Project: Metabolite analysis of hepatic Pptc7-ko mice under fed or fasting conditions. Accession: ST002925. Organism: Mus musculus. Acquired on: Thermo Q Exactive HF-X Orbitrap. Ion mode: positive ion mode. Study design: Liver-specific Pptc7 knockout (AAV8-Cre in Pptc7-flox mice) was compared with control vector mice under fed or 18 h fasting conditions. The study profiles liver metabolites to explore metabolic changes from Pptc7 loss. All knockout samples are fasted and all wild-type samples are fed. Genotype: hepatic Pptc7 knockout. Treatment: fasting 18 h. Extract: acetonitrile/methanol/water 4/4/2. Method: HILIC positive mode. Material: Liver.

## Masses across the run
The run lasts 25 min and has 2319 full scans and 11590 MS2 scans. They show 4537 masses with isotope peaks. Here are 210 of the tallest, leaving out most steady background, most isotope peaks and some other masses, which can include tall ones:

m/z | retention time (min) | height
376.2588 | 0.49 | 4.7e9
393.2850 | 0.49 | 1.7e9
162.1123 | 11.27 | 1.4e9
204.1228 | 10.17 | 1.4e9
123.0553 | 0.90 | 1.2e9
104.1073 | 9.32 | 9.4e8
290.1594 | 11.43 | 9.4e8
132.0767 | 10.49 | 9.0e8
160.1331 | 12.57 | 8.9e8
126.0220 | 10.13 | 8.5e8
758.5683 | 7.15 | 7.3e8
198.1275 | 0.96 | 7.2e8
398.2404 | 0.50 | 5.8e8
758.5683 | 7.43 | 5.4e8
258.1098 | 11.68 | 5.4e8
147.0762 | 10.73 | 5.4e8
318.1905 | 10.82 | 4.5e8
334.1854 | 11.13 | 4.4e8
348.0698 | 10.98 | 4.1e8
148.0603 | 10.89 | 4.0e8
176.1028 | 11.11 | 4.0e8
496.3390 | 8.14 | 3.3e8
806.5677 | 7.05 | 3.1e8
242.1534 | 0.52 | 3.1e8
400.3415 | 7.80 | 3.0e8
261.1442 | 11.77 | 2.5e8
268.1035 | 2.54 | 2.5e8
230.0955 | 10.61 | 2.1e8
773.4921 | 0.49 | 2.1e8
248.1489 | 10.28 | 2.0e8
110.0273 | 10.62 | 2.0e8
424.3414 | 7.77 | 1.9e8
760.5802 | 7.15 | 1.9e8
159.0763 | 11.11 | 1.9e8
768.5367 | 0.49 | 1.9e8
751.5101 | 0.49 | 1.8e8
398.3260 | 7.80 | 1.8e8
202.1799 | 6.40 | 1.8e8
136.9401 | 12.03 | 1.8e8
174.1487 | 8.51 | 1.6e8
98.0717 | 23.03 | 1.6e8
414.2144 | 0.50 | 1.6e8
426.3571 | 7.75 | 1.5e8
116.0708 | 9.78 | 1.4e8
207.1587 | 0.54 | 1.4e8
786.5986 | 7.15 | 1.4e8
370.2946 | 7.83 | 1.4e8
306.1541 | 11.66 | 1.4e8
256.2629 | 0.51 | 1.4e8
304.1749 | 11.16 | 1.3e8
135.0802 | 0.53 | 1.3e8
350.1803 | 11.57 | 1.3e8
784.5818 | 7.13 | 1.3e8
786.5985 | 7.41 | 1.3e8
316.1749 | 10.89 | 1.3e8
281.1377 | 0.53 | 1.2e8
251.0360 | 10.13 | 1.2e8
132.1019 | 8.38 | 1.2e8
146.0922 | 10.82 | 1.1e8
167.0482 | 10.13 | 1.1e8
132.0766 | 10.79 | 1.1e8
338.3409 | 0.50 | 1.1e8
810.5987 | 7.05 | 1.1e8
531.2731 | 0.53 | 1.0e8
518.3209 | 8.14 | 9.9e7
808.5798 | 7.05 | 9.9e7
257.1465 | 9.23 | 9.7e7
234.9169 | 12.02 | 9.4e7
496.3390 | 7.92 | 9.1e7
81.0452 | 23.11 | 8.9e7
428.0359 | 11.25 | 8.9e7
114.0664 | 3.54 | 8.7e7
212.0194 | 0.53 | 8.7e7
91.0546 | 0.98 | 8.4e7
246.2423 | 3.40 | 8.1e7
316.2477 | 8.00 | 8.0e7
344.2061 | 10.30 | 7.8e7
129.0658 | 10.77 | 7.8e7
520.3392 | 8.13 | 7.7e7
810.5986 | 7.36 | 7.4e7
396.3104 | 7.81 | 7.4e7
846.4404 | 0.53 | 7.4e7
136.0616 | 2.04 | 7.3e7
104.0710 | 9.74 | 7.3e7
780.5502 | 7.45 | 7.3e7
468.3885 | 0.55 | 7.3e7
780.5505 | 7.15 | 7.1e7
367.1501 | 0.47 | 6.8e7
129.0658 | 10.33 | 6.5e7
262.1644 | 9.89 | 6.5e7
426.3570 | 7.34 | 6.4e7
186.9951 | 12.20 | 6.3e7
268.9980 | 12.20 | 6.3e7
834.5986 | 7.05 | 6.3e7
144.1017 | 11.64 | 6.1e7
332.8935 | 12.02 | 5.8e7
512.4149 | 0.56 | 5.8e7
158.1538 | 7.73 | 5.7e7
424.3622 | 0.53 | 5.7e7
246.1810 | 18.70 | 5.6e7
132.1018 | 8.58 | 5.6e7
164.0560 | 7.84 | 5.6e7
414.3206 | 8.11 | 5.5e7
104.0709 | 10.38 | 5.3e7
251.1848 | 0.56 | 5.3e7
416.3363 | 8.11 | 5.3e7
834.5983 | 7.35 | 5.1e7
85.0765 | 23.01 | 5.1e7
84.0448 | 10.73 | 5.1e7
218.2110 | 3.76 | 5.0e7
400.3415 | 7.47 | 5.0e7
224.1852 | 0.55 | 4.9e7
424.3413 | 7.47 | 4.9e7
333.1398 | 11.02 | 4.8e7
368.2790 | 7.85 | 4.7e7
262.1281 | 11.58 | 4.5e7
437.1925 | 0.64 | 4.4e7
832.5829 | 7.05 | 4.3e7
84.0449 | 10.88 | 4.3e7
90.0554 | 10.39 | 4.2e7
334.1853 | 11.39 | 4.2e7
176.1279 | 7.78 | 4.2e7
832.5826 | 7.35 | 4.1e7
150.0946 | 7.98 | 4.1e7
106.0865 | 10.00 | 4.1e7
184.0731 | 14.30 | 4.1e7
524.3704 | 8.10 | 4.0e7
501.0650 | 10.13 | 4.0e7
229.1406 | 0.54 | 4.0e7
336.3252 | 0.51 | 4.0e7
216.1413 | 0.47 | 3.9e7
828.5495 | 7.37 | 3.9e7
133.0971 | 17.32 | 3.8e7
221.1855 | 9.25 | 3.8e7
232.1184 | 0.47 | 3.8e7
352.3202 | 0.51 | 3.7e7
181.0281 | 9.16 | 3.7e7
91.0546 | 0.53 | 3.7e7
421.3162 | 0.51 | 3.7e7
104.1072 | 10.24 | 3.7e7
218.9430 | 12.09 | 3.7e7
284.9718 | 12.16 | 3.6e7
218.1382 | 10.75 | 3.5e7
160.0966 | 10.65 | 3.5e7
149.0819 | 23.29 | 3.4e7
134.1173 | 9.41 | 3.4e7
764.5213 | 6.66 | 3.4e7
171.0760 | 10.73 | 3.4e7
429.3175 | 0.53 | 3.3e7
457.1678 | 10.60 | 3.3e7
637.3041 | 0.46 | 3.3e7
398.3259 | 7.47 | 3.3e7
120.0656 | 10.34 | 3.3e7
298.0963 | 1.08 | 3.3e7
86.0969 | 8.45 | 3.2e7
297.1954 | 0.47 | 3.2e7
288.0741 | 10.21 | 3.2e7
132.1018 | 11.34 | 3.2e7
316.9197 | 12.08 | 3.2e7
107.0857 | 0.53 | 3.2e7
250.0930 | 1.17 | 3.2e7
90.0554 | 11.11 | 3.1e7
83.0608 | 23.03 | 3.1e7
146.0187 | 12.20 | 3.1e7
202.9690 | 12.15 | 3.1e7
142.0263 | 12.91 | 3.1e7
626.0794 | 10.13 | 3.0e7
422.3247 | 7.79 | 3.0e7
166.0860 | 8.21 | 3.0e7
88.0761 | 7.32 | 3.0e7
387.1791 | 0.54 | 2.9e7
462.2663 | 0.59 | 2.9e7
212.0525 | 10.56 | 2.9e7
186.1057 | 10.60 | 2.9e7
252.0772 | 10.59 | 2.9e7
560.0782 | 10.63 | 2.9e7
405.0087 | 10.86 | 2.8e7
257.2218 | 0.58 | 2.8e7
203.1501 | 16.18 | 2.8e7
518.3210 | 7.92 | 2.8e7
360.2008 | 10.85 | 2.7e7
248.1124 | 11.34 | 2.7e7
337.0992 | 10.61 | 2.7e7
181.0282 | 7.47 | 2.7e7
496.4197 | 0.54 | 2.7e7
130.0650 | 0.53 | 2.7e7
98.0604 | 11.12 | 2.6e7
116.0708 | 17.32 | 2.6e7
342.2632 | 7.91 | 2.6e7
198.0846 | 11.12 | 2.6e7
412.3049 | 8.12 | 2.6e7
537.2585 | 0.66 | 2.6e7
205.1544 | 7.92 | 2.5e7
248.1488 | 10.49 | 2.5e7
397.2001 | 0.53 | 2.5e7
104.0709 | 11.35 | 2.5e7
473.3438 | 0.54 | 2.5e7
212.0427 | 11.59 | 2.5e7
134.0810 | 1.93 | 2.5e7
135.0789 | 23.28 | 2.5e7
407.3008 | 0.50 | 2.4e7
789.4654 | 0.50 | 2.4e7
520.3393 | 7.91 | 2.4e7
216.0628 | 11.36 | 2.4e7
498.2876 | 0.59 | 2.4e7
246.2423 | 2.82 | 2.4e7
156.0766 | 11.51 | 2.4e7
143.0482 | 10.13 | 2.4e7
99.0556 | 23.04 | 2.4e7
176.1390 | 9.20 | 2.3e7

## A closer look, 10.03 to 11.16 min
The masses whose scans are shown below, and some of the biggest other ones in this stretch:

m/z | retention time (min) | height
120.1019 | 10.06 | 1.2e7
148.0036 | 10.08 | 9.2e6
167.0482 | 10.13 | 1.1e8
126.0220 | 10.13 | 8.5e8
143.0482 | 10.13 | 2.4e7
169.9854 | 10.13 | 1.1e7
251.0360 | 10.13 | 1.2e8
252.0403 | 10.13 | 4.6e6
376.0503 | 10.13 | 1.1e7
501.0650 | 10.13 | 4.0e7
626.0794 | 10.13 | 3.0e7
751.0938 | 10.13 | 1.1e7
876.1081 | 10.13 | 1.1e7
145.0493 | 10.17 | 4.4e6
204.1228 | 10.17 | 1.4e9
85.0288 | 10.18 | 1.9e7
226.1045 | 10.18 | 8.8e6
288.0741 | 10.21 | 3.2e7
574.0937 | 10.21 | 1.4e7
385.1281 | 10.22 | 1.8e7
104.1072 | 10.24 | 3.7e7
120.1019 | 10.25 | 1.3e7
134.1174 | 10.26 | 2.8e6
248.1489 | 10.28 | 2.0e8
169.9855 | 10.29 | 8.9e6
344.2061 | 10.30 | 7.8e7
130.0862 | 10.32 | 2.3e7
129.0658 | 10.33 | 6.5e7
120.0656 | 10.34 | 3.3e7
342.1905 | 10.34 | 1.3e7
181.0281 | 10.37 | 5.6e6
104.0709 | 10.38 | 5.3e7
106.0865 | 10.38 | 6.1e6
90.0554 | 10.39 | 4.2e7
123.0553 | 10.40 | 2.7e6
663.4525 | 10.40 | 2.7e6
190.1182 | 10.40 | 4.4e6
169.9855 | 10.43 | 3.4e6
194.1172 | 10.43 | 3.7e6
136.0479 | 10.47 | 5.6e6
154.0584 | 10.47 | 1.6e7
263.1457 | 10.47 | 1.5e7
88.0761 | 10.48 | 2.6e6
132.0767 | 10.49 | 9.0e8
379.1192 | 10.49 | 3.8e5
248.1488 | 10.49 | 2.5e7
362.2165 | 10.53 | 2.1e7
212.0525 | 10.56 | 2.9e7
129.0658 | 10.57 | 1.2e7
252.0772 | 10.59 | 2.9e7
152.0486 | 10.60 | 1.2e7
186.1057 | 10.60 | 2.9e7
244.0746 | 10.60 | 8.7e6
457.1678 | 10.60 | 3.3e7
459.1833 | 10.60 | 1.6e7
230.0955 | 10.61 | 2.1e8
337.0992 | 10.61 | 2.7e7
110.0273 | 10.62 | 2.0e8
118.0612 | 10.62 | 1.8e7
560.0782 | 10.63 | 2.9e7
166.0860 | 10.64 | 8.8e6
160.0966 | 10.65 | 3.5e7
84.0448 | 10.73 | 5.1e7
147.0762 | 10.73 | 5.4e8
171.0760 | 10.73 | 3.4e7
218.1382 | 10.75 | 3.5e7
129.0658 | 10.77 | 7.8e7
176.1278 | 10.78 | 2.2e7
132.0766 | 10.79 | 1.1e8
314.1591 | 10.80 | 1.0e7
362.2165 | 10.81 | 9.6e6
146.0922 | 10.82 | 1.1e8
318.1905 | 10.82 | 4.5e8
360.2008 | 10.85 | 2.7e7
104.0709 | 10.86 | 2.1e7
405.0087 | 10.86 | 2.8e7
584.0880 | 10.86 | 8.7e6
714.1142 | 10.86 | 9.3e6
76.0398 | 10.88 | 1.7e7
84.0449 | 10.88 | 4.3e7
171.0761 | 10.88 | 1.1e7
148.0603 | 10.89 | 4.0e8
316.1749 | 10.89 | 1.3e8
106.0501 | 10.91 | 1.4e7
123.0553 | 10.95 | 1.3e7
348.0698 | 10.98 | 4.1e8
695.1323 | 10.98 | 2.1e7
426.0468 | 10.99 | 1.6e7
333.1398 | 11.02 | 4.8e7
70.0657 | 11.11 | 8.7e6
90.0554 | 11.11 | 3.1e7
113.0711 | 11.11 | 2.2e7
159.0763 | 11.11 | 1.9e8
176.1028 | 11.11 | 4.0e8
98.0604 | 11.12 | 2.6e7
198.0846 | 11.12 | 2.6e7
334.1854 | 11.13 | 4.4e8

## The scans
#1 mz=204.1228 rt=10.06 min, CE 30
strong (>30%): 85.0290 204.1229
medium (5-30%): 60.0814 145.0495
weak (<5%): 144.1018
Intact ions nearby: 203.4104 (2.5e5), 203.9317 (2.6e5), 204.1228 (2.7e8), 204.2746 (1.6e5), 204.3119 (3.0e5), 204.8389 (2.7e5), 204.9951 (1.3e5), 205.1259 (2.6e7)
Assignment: Composition C9H18NO4+; not identified further. (p = 1.00). Likely class: Carboxylic acids and derivatives.
Annotated peaks:
- 60.0814 C3H10N+
- 85.0290 C4H5O2+
- 144.1018 C7H14NO2+ loss of C2H4O2
- 145.0495 C6H9O4+ loss of C3H9N
- 204.1229 C9H18NO4+ precursor

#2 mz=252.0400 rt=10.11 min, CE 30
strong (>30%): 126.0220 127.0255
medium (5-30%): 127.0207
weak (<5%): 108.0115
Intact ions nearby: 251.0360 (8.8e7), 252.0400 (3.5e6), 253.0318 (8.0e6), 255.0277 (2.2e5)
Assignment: Best ion formula, uncertain: C4H15N2O6S2+. The selected precursor is its M+1 isotope peak. (p = 0.75)

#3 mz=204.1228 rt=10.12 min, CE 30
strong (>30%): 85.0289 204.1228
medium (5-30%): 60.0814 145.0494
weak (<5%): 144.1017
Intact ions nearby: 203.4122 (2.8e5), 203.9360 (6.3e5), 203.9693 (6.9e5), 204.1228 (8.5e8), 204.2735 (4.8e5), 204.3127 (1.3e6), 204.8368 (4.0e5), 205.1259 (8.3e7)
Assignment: Composition C9H18NO4+; not identified further. (p = 1.00). Likely class: Carboxylic acids and derivatives.
Annotated peaks:
- 60.0814 C3H10N+
- 85.0289 C4H5O2+
- 144.1017 C7H14NO2+ loss of C2H4O2
- 145.0494 C6H9O4+ loss of C3H9N
- 204.1228 C9H18NO4+ precursor

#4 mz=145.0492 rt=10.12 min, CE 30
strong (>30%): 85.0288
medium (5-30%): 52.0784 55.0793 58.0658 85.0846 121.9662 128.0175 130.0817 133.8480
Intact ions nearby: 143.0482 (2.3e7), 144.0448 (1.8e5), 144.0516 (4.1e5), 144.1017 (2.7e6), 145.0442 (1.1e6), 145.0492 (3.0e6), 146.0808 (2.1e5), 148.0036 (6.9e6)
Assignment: Elutes with scan 1, whose fragments include this mass, so it may be a piece formed before the scan. Going by this scan only: Composition C6H9O4+; not identified further. (p = 0.93).
Annotated peaks:
- 85.0288 C4H5O2+ loss of C2H4O2

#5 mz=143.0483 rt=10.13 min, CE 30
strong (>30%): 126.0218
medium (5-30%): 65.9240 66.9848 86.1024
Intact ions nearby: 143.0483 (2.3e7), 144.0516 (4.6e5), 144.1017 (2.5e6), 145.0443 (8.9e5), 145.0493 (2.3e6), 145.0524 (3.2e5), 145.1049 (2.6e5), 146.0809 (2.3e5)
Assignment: Composition C2H11N2O3S+; not identified further. (p = 0.94).
Annotated peaks:
- 66.9848 H3O2S+ loss of C2H8N2O
- 126.0218 C2H8NO3S+ loss of NH3
Structure candidates for C2H7NO3S [M+NH4]+, most likely first:
- Taurine, NCCS(=O)(=O)O 0.27
- none of these 0.73

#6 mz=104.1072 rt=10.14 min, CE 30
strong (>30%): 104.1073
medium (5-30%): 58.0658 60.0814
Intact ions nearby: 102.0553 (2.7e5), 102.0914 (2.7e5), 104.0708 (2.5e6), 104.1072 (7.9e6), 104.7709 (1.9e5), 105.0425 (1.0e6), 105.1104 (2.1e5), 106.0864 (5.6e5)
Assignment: Choline, C[N+](C)(C)CCO; C5H14NO, [M]+. No standard was run. (p = 0.93). Likely class: Organonitrogen compounds.
Annotated peaks:
- 58.0658 C3H8N+ dimethyliminium
- 60.0814 C3H10N+ protonated trimethylamine
- 104.1073 C5H14NO+ precursor
Structure candidates for C5H14NO [M]+, most likely first:
- Choline, C[N+](C)(C)CCO 0.93
- none of these 0.07

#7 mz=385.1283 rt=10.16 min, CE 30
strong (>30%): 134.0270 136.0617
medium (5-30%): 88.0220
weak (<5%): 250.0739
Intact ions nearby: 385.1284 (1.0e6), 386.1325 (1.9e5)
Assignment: Level 2: S-adenosylhomocysteine | C14H20N6O5S | [M+H]+ | Nc1ncnc2c1ncn2C1OC(CSCCC(N)C(=O)O)C(O)C1O A positional isomer or stereoisomer could give the same spectrum. (5-deoxyribonucleosides).
Annotated peaks:
- 88.0220 C3H6NS+
- 134.0270 C4H8NO2S+
- 136.0617 C5H6N5+ protonated adenine
- 250.0739 C9H16NO5S+

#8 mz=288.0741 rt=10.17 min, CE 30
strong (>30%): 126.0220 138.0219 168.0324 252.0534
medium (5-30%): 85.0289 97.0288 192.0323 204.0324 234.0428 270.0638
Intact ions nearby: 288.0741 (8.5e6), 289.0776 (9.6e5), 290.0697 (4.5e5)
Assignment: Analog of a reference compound (O=S(=O)(O)CCNCC(O)C(O)C(O)CO); mass difference +27.9949, +CO. So [M+H]+ of C8H17NO8S. The scaffold is a hypothesis.
Annotated peaks:
- 97.0288 C5H5O2+
- 126.0220 C2H8NO3S+
- 138.0219 C3H8NO3S+
- 168.0324 C4H10NO4S+
- 192.0323 C6H10NO4S+
- 204.0324 C7H10NO4S+
- 234.0428 C8H12NO5S+ loss of 3 H2O
- 252.0534 C8H14NO6S+ loss of 2 H2O
- 270.0638 C8H16NO7S+ loss of H2O

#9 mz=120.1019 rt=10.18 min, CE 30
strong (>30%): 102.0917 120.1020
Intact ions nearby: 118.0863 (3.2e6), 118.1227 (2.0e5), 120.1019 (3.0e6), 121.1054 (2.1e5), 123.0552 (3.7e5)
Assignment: Composition C5H14NO2+; not identified further. (p = 1.00). Likely class: Organonitrogen compounds.
Annotated peaks:
- 102.0917 C5H12NO+ loss of H2O
- 120.1020 C5H14NO2+ precursor
Structure candidates for C5H13NO2 [M+H]+, most likely first:
- 1-hydroxy-2-(trimethylazaniumyl)ethanolate, C[N+](C)(C)CC([O-])O 0.47
- none of these 0.53

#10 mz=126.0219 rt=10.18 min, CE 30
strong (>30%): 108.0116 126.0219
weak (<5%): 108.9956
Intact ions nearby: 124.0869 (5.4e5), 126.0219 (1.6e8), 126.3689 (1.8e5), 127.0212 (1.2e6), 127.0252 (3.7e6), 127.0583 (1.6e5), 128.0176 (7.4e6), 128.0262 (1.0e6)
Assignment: Composition C2H8NO3S+; not identified further. May be an in-source fragment. (p = 0.99).
Annotated peaks:
- 108.0116 C2H6NO2S+ loss of H2O
- 108.9956 C2H5O3S+ loss of NH3
- 126.0219 C2H8NO3S+ precursor

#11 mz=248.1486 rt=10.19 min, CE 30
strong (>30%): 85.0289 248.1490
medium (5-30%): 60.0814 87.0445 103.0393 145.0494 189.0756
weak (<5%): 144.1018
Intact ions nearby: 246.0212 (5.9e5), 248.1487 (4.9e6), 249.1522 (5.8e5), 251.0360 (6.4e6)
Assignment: C11H21NO5, seen as [M+H]+: CAR 4:0;O. Compound class: acylcarnitine.
Annotated peaks:
- 60.0814 C3H10N+
- 85.0289 C4H5O2+
- 103.0393 C4H7O3+
- 144.1018 C7H14NO2+
- 189.0756 C8H13O5+ loss of C3H9N
- 248.1490 C11H22NO5+ precursor

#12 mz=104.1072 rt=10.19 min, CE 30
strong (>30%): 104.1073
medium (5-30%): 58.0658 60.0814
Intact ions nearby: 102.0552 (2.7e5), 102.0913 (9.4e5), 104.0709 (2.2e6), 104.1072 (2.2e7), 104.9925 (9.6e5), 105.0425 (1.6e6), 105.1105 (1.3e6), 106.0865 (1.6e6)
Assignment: Choline, C[N+](C)(C)CCO; C5H14NO, [M]+. No standard was run. (p = 0.93). Likely class: Organonitrogen compounds.
Annotated peaks:
- 58.0658 C3H8N+ dimethyliminium
- 60.0814 C3H10N+ protonated trimethylamine
- 104.1073 C5H14NO+ precursor
Structure candidates for C5H14NO [M]+, most likely first:
- Choline, C[N+](C)(C)CCO 0.93
- none of these 0.07

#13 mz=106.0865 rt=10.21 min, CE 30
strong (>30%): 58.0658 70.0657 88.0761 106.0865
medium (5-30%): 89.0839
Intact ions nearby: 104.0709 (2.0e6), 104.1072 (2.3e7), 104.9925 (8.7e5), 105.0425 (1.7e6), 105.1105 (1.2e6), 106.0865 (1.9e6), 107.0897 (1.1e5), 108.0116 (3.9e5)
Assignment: C4H12NO2+; most likely C4H11NO2 as [M+H]+. No structure assigned. (p = 0.99).
Annotated peaks:
- 58.0658 C3H8N+ loss of CH4O2
- 70.0657 C4H8N+ loss of 2 H2O
- 88.0761 C4H10NO+ loss of H2O
- 106.0865 C4H12NO2+ precursor
Structure candidates for C4H11NO2 [M+H]+, most likely first:
- Diethanolamine, OCCNCCO 0.39
- none of these 0.61

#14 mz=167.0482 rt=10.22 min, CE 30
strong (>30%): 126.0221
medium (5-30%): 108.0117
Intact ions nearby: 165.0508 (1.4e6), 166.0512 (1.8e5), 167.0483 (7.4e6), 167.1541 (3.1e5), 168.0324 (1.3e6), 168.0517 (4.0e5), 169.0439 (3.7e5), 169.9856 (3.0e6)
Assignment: Composition C4H11N2O3S+; not identified further. (p = 0.95).
Annotated peaks:
- 108.0117 C2H6NO2S+ loss of C2H5NO
- 126.0221 C2H8NO3S+ loss of C2H3N

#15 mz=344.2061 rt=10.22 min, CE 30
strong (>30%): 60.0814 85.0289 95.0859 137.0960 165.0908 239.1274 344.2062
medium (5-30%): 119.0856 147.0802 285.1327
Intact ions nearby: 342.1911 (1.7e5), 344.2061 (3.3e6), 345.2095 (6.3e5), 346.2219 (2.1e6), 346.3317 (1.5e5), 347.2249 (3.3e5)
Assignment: Fragments are those of a acylcarnitine. Mass fits CAR 10:2;O2, C17H29NO6, as [M+H]+. Only the carbons, unsaturation and extra oxygens of the chain are known.
Annotated peaks:
- 60.0814 C3H10N+
- 85.0289 C4H5O2+
- 95.0859 C7H11+
- 119.0856 C9H11+
- 137.0960 C9H13O+
- 147.0802 C10H11O+
- 165.0908 C10H13O2+
- 239.1274 C13H19O4+
- 285.1327 C14H21O6+ loss of C3H9N
- 344.2062 C17H30NO6+ precursor

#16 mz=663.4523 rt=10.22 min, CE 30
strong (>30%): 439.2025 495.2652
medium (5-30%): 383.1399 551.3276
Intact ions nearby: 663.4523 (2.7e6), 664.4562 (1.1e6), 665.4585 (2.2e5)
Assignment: [M+H]+, C42H63O4P, CC(C)(C)c1cc(C(C)(C)C)ccc1OP(=O)(Oc1ccc(C(C)(C)C)cc1C(C)(C)C)Oc1ccc(C(C)(C)C)cc1C(C)(C)C, Tris(2,4-di-tert-butylphenyl)phosphate [level 2]. Compound class: Organic acids and derivatives > Organic phosphoric acids and derivatives.
Annotated peaks:
- 383.1399 C22H24O4P+
- 439.2025 C26H32O4P+
- 495.2652 C30H40O4P+
- 551.3276 C34H48O4P+

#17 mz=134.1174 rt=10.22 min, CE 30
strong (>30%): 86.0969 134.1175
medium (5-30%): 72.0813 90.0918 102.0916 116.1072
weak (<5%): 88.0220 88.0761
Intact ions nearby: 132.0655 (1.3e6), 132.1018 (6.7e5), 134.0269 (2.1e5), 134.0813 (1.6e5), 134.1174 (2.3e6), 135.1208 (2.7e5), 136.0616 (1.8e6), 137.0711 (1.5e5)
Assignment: Composition C6H16NO2+; not identified further. (p = 1.00). Likely class: Organonitrogen compounds.
Annotated peaks:
- 72.0813 C4H10N+ loss of C2H6O2
- 86.0969 C5H12N+ loss of CH4O2
- 90.0918 C4H12NO+ loss of C2H4O
- 102.0916 C5H12NO+ loss of CH4O
- 116.1072 C6H14NO+ loss of H2O
- 134.1175 C6H16NO2+ precursor

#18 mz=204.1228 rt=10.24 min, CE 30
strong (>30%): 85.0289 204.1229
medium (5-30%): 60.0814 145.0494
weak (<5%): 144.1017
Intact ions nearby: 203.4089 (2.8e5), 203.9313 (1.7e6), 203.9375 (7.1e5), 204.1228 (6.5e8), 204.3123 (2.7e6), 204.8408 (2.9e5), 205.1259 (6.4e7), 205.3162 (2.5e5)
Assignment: Composition C9H18NO4+; not identified further. (p = 1.00). Likely class: Carboxylic acids and derivatives.
Annotated peaks:
- 60.0814 C3H10N+
- 85.0289 C4H5O2+
- 144.1017 C7H14NO2+ loss of C2H4O2
- 145.0494 C6H9O4+ loss of C3H9N
- 204.1229 C9H18NO4+ precursor

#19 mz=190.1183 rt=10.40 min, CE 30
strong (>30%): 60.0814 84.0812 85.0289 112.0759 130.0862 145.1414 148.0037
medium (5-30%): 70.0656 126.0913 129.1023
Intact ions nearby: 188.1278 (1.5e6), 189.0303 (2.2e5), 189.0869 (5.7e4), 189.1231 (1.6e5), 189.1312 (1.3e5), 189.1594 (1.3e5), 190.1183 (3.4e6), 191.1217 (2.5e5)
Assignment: C7H16N3O3+; most likely C7H15N3O3 as [M+H]+. No structure assigned. (p = 0.70).
Annotated peaks:
- 60.0814 C3H10N+
- 70.0656 C4H8N+
- 84.0812 C5H10N+
- 85.0289 C4H5O2+
- 112.0759 C6H10NO+ loss of CH6N2O2
- 129.1023 C6H13N2O+ loss of CH3NO2
- 130.0862 C6H12NO2+ loss of CH4N2O

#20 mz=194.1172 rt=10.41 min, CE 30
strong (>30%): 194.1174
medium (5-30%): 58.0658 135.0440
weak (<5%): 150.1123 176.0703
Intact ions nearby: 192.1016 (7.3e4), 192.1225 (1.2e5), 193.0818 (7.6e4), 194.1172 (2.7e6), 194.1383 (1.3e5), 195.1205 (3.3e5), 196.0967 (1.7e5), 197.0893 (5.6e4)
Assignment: [M]+ of C11H16NO2; best candidate, uncertain: (4-carboxyphenyl)methyl-trimethylazanium, C[N+](C)(C)Cc1ccc(C(=O)O)cc1. (p = 0.57).
Annotated peaks:
- 58.0658 C3H8N+
- 135.0440 C8H7O2+ loss of C3H9N
- 194.1174 C11H16NO2+ precursor
Structure candidates for C11H16NO2 [M]+, most likely first:
- (4-carboxyphenyl)methyl-trimethylazanium, C[N+](C)(C)Cc1ccc(C(=O)O)cc1 0.57
- (3-carboxyphenyl)methyl-trimethylazanium, C[N+](C)(C)Cc1cccc(C(=O)O)c1 0.06
- none of these 0.37

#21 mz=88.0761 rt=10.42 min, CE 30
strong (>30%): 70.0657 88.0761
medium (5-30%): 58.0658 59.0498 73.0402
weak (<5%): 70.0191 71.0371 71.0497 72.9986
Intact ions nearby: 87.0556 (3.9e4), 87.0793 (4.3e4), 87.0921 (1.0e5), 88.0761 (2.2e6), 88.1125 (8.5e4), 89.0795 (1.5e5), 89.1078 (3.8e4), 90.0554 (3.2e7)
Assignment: C4H10NO+; most likely C4H9NO as [M+H]+. No structure assigned. (p = 0.84).
Annotated peaks:
- 58.0658 C3H8N+ loss of CH2O
- 59.0498 C3H7O+ loss of CH3N
- 70.0657 C4H8N+ loss of H2O
- 71.0497 C4H7O+ loss of NH3
- 88.0761 C4H10NO+ precursor
Structure candidates for C4H9NO [M+H]+, most likely first:
- 3-aminobut-3-en-2-ol, C=C(N)C(C)O 0.12
- 1-aminobut-3-en-1-ol, C=CCC(N)O 0.04
- 2-methylazetidin-2-ol, CC1(O)CCN1 0.04
- none of these 0.80

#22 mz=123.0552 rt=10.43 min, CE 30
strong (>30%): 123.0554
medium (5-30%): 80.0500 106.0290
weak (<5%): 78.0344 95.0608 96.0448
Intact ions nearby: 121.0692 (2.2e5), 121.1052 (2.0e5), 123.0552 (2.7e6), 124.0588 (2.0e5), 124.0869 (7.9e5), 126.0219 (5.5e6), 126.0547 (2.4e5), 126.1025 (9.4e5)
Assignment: [M+H]+ of C6H6N2O; probably Nicotinamide, NC(=O)c1cccnc1 or a near isomer. (p = 0.75). Likely class: Pyridines and derivatives.
Annotated peaks:
- 78.0344 C5H4N+ loss of CH3NO
- 80.0500 C5H6N+ loss of HNCO
- 96.0448 C5H6NO+ loss of HCN
- 106.0290 C6H4NO+ loss of NH3
- 123.0554 C6H7N2O+ precursor
Structure candidates for C6H6N2O [M+H]+, most likely first:
- Nicotinamide, NC(=O)c1cccnc1 0.45
- none of these 0.55

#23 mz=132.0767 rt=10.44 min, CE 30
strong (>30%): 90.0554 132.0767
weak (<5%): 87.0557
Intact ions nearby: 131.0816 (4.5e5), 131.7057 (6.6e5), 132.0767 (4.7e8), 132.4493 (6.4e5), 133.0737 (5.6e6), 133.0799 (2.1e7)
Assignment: [M+H]+ of C4H9N3O2; a weak lead is Creatine, CN(CC(=O)O)C(=N)N or something close to it. (p = 0.54). Likely class: Carboxylic acids and derivatives.
Annotated peaks:
- 90.0554 C3H8NO2+ loss of CH2N2
- 132.0767 C4H10N3O2+ precursor
Structure candidates for C4H9N3O2 [M+H]+, most likely first:
- Creatine, CN(CC(=O)O)C(=N)N 0.43
- none of these 0.57

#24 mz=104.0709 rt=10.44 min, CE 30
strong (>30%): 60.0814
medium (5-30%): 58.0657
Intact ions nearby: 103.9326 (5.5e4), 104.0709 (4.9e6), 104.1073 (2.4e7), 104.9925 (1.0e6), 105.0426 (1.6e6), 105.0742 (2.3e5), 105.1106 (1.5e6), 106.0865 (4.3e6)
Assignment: C4H10NO2+; most likely C4H9NO2 as [M+H]+. No structure assigned. (p = 0.74) The spectrum may be mixed.
Annotated peaks:
- 58.0657 C3H8N+ loss of CH2O2
- 60.0814 C3H10N+ loss of CO2

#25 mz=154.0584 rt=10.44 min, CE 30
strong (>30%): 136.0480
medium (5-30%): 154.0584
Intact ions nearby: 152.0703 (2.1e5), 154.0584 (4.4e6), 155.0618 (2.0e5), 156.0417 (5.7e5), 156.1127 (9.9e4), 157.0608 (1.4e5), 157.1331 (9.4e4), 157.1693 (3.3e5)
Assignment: Elutes with scan 23, and the two masses fit one molecule, C4H9N3O2, as [M+H]+ there and [M+Na]+ here. Likely Creatine, CN(CC(=O)O)C(=N)N (C4H9N3O2, [M+Na]+). (p = 0.75). Likely class: Carboxylic acids and derivatives.
Annotated peaks:
- 136.0480 C4H7N3NaO+ loss of H2O
- 154.0584 C4H9N3NaO2+ precursor
Structure candidates for C4H9N3O2 [M+Na]+, most likely first:
- Creatine, CN(CC(=O)O)C(=N)N 0.75
- 2-carbamimidamidopropanoic acid, CC(NC(=N)N)C(=O)O 0.06
- none of these 0.19

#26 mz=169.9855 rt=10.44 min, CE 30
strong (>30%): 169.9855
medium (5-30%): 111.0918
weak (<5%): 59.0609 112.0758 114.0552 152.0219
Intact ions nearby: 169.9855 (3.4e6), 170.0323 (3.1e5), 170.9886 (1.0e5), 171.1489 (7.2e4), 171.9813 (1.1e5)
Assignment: No formula scored well. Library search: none.

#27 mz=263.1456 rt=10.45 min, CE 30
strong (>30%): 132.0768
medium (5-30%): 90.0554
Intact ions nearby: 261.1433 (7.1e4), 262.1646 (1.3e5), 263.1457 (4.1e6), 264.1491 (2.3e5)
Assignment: Elutes with scan 25, and together they fit one molecule, C4H9N3O2, as [M+Na]+ there and [2M+H]+ here. The ion is then C8H19N6O4+.
Annotated peaks:
- 90.0554 C3H8NO2+
- 132.0768 C4H10N3O2+

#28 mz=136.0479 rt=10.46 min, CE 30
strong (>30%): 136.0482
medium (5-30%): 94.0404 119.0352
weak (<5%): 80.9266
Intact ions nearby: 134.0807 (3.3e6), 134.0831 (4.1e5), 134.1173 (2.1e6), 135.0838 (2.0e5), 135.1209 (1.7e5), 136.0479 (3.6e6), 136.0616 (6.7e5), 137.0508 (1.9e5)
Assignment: Comes out with scan 25, whose fragments include this mass, so it may be a piece formed before the scan. Without that clue: Composition C4H7N3NaO+; not identified further. This ion alone may not settle the call.

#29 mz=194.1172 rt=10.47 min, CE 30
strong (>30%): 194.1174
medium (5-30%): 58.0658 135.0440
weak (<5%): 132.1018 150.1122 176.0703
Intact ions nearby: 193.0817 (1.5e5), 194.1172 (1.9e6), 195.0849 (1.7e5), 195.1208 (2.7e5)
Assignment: [M]+ of C11H16NO2; best candidate, uncertain: (4-carboxyphenyl)methyl-trimethylazanium, C[N+](C)(C)Cc1ccc(C(=O)O)cc1. (p = 0.57).
Annotated peaks:
- 58.0658 C3H8N+
- 135.0440 C8H7O2+ loss of C3H9N
- 194.1174 C11H16NO2+ precursor
Structure candidates for C11H16NO2 [M]+, most likely first:
- (4-carboxyphenyl)methyl-trimethylazanium, C[N+](C)(C)Cc1ccc(C(=O)O)cc1 0.57
- (3-carboxyphenyl)methyl-trimethylazanium, C[N+](C)(C)Cc1cccc(C(=O)O)c1 0.06
- none of these 0.37

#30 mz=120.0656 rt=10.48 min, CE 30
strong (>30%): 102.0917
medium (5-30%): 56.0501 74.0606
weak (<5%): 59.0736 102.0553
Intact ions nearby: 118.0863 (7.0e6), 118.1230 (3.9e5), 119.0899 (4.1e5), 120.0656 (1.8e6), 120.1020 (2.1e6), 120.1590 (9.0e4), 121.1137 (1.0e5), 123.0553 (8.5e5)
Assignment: Likely threonine, CC(O)C(N)C(=O)O (C4H9NO3, [M+H]+). The spectrum may be mixed.

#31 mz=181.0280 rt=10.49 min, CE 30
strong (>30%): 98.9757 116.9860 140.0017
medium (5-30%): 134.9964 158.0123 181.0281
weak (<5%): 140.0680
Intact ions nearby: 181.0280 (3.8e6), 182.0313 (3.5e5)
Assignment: Likely calcium adduct ion: CaC6H9N2O2+. (p = 0.89)

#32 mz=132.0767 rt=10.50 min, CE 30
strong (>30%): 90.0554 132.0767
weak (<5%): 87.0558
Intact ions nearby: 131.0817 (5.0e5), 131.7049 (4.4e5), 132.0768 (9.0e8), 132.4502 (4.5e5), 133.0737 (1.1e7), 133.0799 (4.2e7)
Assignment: Appears at about the same time as scan 25, and together they fit one molecule, C4H9N3O2, as [M+Na]+ there and [M+H]+ here. [M+H]+ of C4H9N3O2; a weak lead is Creatine, CN(CC(=O)O)C(=N)N or something close to it. (p = 0.54). Likely class: Carboxylic acids and derivatives.
Annotated peaks:
- 90.0554 C3H8NO2+ loss of CH2N2
- 132.0767 C4H10N3O2+ precursor
Structure candidates for C4H9N3O2 [M+H]+, most likely first:
- Creatine, CN(CC(=O)O)C(=N)N 0.43
- none of these 0.57

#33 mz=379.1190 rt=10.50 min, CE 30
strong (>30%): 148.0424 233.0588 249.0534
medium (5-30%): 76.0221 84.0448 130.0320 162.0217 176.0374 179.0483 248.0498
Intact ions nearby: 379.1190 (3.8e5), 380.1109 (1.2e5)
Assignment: Low-mass fragments fit 84.0448 C4H6NO+. No formula scored well. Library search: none.

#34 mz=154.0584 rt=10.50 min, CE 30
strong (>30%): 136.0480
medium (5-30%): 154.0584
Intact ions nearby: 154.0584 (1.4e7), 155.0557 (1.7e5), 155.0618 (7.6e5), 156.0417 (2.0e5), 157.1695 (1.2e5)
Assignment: Appears at about the same time as scan 23, and together they fit one molecule, C4H9N3O2, as [M+H]+ there and [M+Na]+ here. [M+Na]+ of C4H9N3O2; best candidate, uncertain: Creatine, CN(CC(=O)O)C(=N)N. (p = 0.69). Likely class: Carboxylic acids and derivatives. This scan alone may not settle the call.
Annotated peaks:
- 136.0480 C4H7N3NaO+ loss of H2O
- 154.0584 C4H9N3NaO2+ precursor
Structure candidates for C4H9N3O2 [M+Na]+, most likely first:
- Creatine, CN(CC(=O)O)C(=N)N 0.69
- 2-carbamimidamidopropanoic acid, CC(NC(=N)N)C(=O)O 0.06
- none of these 0.25

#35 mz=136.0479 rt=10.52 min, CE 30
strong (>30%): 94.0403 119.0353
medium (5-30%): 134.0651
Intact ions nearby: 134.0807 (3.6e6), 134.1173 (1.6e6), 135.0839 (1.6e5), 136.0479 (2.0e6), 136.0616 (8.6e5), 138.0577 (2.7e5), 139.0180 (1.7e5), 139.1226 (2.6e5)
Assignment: Elutes with scan 25, which has this ion among its fragments, so it may be a piece broken off in the ion source. Without that clue: Composition C4H7N3NaO+; not identified further. This ion alone may not settle the call.

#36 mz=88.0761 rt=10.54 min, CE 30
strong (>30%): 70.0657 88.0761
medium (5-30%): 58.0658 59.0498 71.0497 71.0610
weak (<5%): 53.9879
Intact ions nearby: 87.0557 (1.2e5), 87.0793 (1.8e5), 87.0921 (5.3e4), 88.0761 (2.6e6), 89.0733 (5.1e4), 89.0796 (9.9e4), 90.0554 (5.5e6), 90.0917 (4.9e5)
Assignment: C4H10NO+; most likely C4H9NO as [M+H]+. No structure assigned. (p = 0.84).
Annotated peaks:
- 58.0658 C3H8N+ loss of CH2O
- 59.0498 C3H7O+ loss of CH3N
- 70.0657 C4H8N+ loss of H2O
- 71.0497 C4H7O+ loss of NH3
- 88.0761 C4H10NO+ precursor
Structure candidates for C4H9NO [M+H]+, most likely first:
- 3-aminobut-3-en-2-ol, C=C(N)C(C)O 0.12
- 1-aminobut-3-en-1-ol, C=CCC(N)O 0.04
- 2-methylazetidin-2-ol, CC1(O)CCN1 0.04
- none of these 0.80

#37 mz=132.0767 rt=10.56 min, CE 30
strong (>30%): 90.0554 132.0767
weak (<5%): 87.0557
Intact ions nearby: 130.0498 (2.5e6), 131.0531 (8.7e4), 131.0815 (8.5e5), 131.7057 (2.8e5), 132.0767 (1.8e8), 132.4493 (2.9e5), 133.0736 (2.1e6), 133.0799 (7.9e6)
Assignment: Appears at about the same time as scan 25, and together they fit one molecule, C4H9N3O2, as [M+Na]+ there and [M+H]+ here. [M+H]+ of C4H9N3O2; a weak lead is Creatine, CN(CC(=O)O)C(=N)N or something close to it. (p = 0.53). Likely class: Carboxylic acids and derivatives.
Annotated peaks:
- 90.0554 C3H8NO2+ loss of CH2N2
- 132.0767 C4H10N3O2+ precursor
Structure candidates for C4H9N3O2 [M+H]+, most likely first:
- Creatine, CN(CC(=O)O)C(=N)N 0.42
- none of these 0.58

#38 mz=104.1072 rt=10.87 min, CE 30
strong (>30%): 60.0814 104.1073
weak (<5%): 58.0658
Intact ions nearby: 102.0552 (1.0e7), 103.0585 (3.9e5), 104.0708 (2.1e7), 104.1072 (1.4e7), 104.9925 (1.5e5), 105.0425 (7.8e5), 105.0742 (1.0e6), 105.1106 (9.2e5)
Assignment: Choline, C[N+](C)(C)CCO; C5H14NO, [M]+. No standard was run. (p = 0.93). Likely class: Organonitrogen compounds.
Annotated peaks:
- 58.0658 C3H8N+ dimethyliminium
- 60.0814 C3H10N+ protonated trimethylamine
- 104.1073 C5H14NO+ precursor
Structure candidates for C5H14NO [M]+, most likely first:
- Choline, C[N+](C)(C)CCO 0.93
- none of these 0.07

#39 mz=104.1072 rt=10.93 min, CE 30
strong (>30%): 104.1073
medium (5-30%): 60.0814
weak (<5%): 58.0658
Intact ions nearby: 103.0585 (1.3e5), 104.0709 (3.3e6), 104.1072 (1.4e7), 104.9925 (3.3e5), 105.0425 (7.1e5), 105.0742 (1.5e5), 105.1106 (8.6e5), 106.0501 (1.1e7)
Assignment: Choline, C[N+](C)(C)CCO; C5H14NO, [M]+. No standard was run. (p = 0.93). Likely class: Organonitrogen compounds.
Annotated peaks:
- 58.0658 C3H8N+ dimethyliminium
- 60.0814 C3H10N+ protonated trimethylamine
- 104.1073 C5H14NO+ precursor
Structure candidates for C5H14NO [M]+, most likely first:
- Choline, C[N+](C)(C)CCO 0.93
- none of these 0.07

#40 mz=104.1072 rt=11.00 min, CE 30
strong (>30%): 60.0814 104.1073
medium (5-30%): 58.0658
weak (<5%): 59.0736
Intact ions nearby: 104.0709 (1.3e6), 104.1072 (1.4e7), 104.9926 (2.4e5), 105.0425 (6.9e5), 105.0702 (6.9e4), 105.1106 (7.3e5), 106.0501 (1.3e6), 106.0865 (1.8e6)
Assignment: Choline, C[N+](C)(C)CCO; C5H14NO, [M]+. No standard was run. (p = 0.93). Likely class: Organonitrogen compounds.
Annotated peaks:
- 58.0658 C3H8N+ dimethyliminium
- 60.0814 C3H10N+ protonated trimethylamine
- 104.1073 C5H14NO+ precursor
Structure candidates for C5H14NO [M]+, most likely first:
- Choline, C[N+](C)(C)CCO 0.93
- none of these 0.07

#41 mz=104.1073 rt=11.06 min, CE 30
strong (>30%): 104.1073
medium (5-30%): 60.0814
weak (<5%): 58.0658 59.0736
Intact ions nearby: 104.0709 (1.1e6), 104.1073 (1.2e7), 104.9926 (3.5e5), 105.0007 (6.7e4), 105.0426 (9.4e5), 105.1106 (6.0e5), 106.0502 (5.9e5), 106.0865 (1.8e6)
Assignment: Choline, C[N+](C)(C)CCO; C5H14NO, [M]+. No standard was run. (p = 0.93). Likely class: Organonitrogen compounds.
Annotated peaks:
- 58.0658 C3H8N+ dimethyliminium
- 60.0814 C3H10N+ protonated trimethylamine
- 104.1073 C5H14NO+ precursor
Structure candidates for C5H14NO [M]+, most likely first:
- Choline, C[N+](C)(C)CCO 0.93
- none of these 0.07

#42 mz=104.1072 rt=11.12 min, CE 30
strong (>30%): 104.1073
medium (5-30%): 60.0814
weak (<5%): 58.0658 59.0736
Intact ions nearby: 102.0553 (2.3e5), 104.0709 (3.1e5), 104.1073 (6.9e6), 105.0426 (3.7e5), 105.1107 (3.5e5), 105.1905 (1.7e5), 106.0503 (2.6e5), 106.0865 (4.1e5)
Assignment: Choline, C[N+](C)(C)CCO; C5H14NO, [M]+. No standard was run. (p = 0.93). Likely class: Organonitrogen compounds.
Annotated peaks:
- 58.0658 C3H8N+ dimethyliminium
- 60.0814 C3H10N+ protonated trimethylamine
- 104.1073 C5H14NO+ precursor
Structure candidates for C5H14NO [M]+, most likely first:
- Choline, C[N+](C)(C)CCO 0.93
- none of these 0.07

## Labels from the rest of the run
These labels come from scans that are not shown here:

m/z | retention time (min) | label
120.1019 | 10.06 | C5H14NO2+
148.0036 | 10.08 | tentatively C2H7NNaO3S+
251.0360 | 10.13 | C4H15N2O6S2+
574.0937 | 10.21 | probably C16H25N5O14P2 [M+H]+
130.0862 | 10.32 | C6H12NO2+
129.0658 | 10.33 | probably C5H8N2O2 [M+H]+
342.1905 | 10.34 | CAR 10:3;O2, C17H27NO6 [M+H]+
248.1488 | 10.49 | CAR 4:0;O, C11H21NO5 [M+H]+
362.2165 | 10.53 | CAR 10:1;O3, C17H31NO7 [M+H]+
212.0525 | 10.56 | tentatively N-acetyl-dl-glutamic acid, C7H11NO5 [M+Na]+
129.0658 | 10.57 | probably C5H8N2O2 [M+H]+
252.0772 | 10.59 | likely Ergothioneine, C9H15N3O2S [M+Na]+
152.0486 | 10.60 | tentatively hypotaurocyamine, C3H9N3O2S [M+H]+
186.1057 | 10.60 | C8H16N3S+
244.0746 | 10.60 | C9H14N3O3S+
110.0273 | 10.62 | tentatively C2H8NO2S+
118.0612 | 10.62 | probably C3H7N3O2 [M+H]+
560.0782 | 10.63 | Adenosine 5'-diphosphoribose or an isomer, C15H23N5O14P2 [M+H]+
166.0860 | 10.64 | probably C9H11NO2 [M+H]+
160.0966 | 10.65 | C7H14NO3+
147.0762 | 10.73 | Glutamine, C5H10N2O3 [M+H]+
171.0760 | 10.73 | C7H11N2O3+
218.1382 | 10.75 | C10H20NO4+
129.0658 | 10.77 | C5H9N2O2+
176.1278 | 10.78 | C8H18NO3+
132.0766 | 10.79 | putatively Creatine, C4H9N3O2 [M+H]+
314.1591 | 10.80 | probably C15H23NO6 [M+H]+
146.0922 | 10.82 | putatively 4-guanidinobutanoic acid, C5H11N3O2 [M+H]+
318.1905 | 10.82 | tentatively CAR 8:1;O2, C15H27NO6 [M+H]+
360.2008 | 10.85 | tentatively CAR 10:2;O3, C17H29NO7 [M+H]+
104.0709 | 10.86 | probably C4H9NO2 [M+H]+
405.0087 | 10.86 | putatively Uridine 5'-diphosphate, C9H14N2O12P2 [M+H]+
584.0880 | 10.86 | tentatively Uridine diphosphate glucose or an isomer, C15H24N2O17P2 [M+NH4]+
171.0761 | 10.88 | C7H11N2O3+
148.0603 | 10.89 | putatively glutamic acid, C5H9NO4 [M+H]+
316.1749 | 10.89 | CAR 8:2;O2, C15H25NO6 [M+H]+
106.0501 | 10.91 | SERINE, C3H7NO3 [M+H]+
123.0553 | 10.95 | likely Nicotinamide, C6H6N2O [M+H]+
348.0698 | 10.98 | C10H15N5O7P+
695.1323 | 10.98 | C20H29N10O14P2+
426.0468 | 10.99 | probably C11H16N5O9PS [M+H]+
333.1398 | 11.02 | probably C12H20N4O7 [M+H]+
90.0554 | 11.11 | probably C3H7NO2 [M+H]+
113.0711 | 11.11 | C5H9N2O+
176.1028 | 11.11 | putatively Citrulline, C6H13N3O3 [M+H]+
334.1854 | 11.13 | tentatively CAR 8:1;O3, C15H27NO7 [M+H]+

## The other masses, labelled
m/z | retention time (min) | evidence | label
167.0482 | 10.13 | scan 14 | C4H11N2O3S+
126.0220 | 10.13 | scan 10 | C2H8NO3S+
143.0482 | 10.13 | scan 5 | C2H11N2O3S+
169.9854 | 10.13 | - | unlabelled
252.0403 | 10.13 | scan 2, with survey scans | probably an isotope peak of 251.0360
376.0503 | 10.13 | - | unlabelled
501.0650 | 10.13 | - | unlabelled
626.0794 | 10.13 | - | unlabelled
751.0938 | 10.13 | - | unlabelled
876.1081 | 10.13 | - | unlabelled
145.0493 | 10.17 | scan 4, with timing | C6H9O4+, probably an in-source fragment of the molecule that gives 204.1228 (C9H18NO4+)
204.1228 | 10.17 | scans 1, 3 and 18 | C9H18NO4+
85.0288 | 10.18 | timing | probably an in-source fragment of the molecule that gives 204.1228 (C9H18NO4+)
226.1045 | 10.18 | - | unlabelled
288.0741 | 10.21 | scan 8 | probably C8H17NO8S [M+H]+
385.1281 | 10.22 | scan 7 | putatively S-adenosylhomocysteine, C14H20N6O5S [M+H]+
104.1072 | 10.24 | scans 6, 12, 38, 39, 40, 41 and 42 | Choline, C5H14NO [M]+
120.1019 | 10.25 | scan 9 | C5H14NO2+
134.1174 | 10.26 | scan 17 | C6H16NO2+
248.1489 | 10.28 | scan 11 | putatively CAR 4:0;O, C11H21NO5 [M+H]+
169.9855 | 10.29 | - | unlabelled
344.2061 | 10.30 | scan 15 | CAR 10:2;O2, C17H29NO6 [M+H]+
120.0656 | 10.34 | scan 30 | likely threonine, C4H9NO3 [M+H]+ (the spectrum may be mixed)
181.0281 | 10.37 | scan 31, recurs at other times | probably a calcium adduct ion (perhaps background, or a peak's tail)
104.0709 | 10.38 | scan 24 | probably C4H9NO2 [M+H]+ (the spectrum may be mixed)
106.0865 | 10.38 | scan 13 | probably C4H11NO2 [M+H]+
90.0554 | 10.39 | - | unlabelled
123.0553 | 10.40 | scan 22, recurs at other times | likely Nicotinamide or an isomer, C6H6N2O [M+H]+ (perhaps background, or a peak's tail)
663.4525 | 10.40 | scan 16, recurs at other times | putatively Tris(2,4-di-tert-butylphenyl)phosphate, C42H63O4P [M+H]+, usually a lab contaminant (perhaps background, or a peak's tail)
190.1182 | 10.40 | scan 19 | probably C7H15N3O3 [M+H]+
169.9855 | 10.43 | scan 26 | unlabelled
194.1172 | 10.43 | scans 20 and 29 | tentatively (4-carboxyphenyl)methyl-trimethylazanium, C11H16NO2 [M]+, usually a lab contaminant
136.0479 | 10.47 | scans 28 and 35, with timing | C4H7N3NaO+, probably an in-source fragment of the molecule that gives 154.0584 (likely Creatine)
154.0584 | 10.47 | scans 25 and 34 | likely Creatine, C4H9N3O2 [M+Na]+
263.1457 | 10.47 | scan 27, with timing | probably [2M+H]+ of the molecule that gives 154.0584 (likely Creatine)
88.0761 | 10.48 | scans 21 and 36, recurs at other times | probably C4H9NO [M+H]+ (perhaps background, or a peak's tail)
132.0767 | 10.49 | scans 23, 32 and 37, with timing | probably [M+H]+ of the molecule that gives 154.0584 (likely Creatine)
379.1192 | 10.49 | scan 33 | unlabelled
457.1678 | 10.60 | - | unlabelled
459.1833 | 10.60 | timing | probably [2M+H]+ of the molecule that gives 252.0772 (likely Ergothioneine)
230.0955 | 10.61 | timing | probably [M+H]+ of the molecule that gives 252.0772 (likely Ergothioneine)
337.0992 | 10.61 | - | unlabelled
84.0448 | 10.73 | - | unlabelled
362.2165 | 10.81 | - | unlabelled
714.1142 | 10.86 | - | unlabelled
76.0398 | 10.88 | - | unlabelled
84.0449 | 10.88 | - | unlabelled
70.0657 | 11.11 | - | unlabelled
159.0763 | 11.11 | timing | probably [M+H-NH3]+ of the molecule that gives 176.1028 (putatively Citrulline)
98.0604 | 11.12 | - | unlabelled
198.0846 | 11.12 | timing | probably [M+Na]+ of the molecule that gives 176.1028 (putatively Citrulline)

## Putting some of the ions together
- At 10.47 min, 4 masses probably come from one molecule, likely Creatine (C4H9N3O2): 154.0584 [M+Na]+, 132.0767 [M+H]+, 263.1457 [2M+H]+ and 136.0479 fragment.
- At 10.59 min, 3 masses probably come from one molecule, likely Ergothioneine (C9H15N3O2S): 252.0772 [M+Na]+, 230.0955 [M+H]+ and 459.1833 [2M+H]+.
- At 11.11 min, 3 masses probably come from one molecule, putatively Citrulline (C6H13N3O3): 176.1028 [M+H]+, 198.0846 [M+Na]+ and 159.0763 [M+H-NH3]+.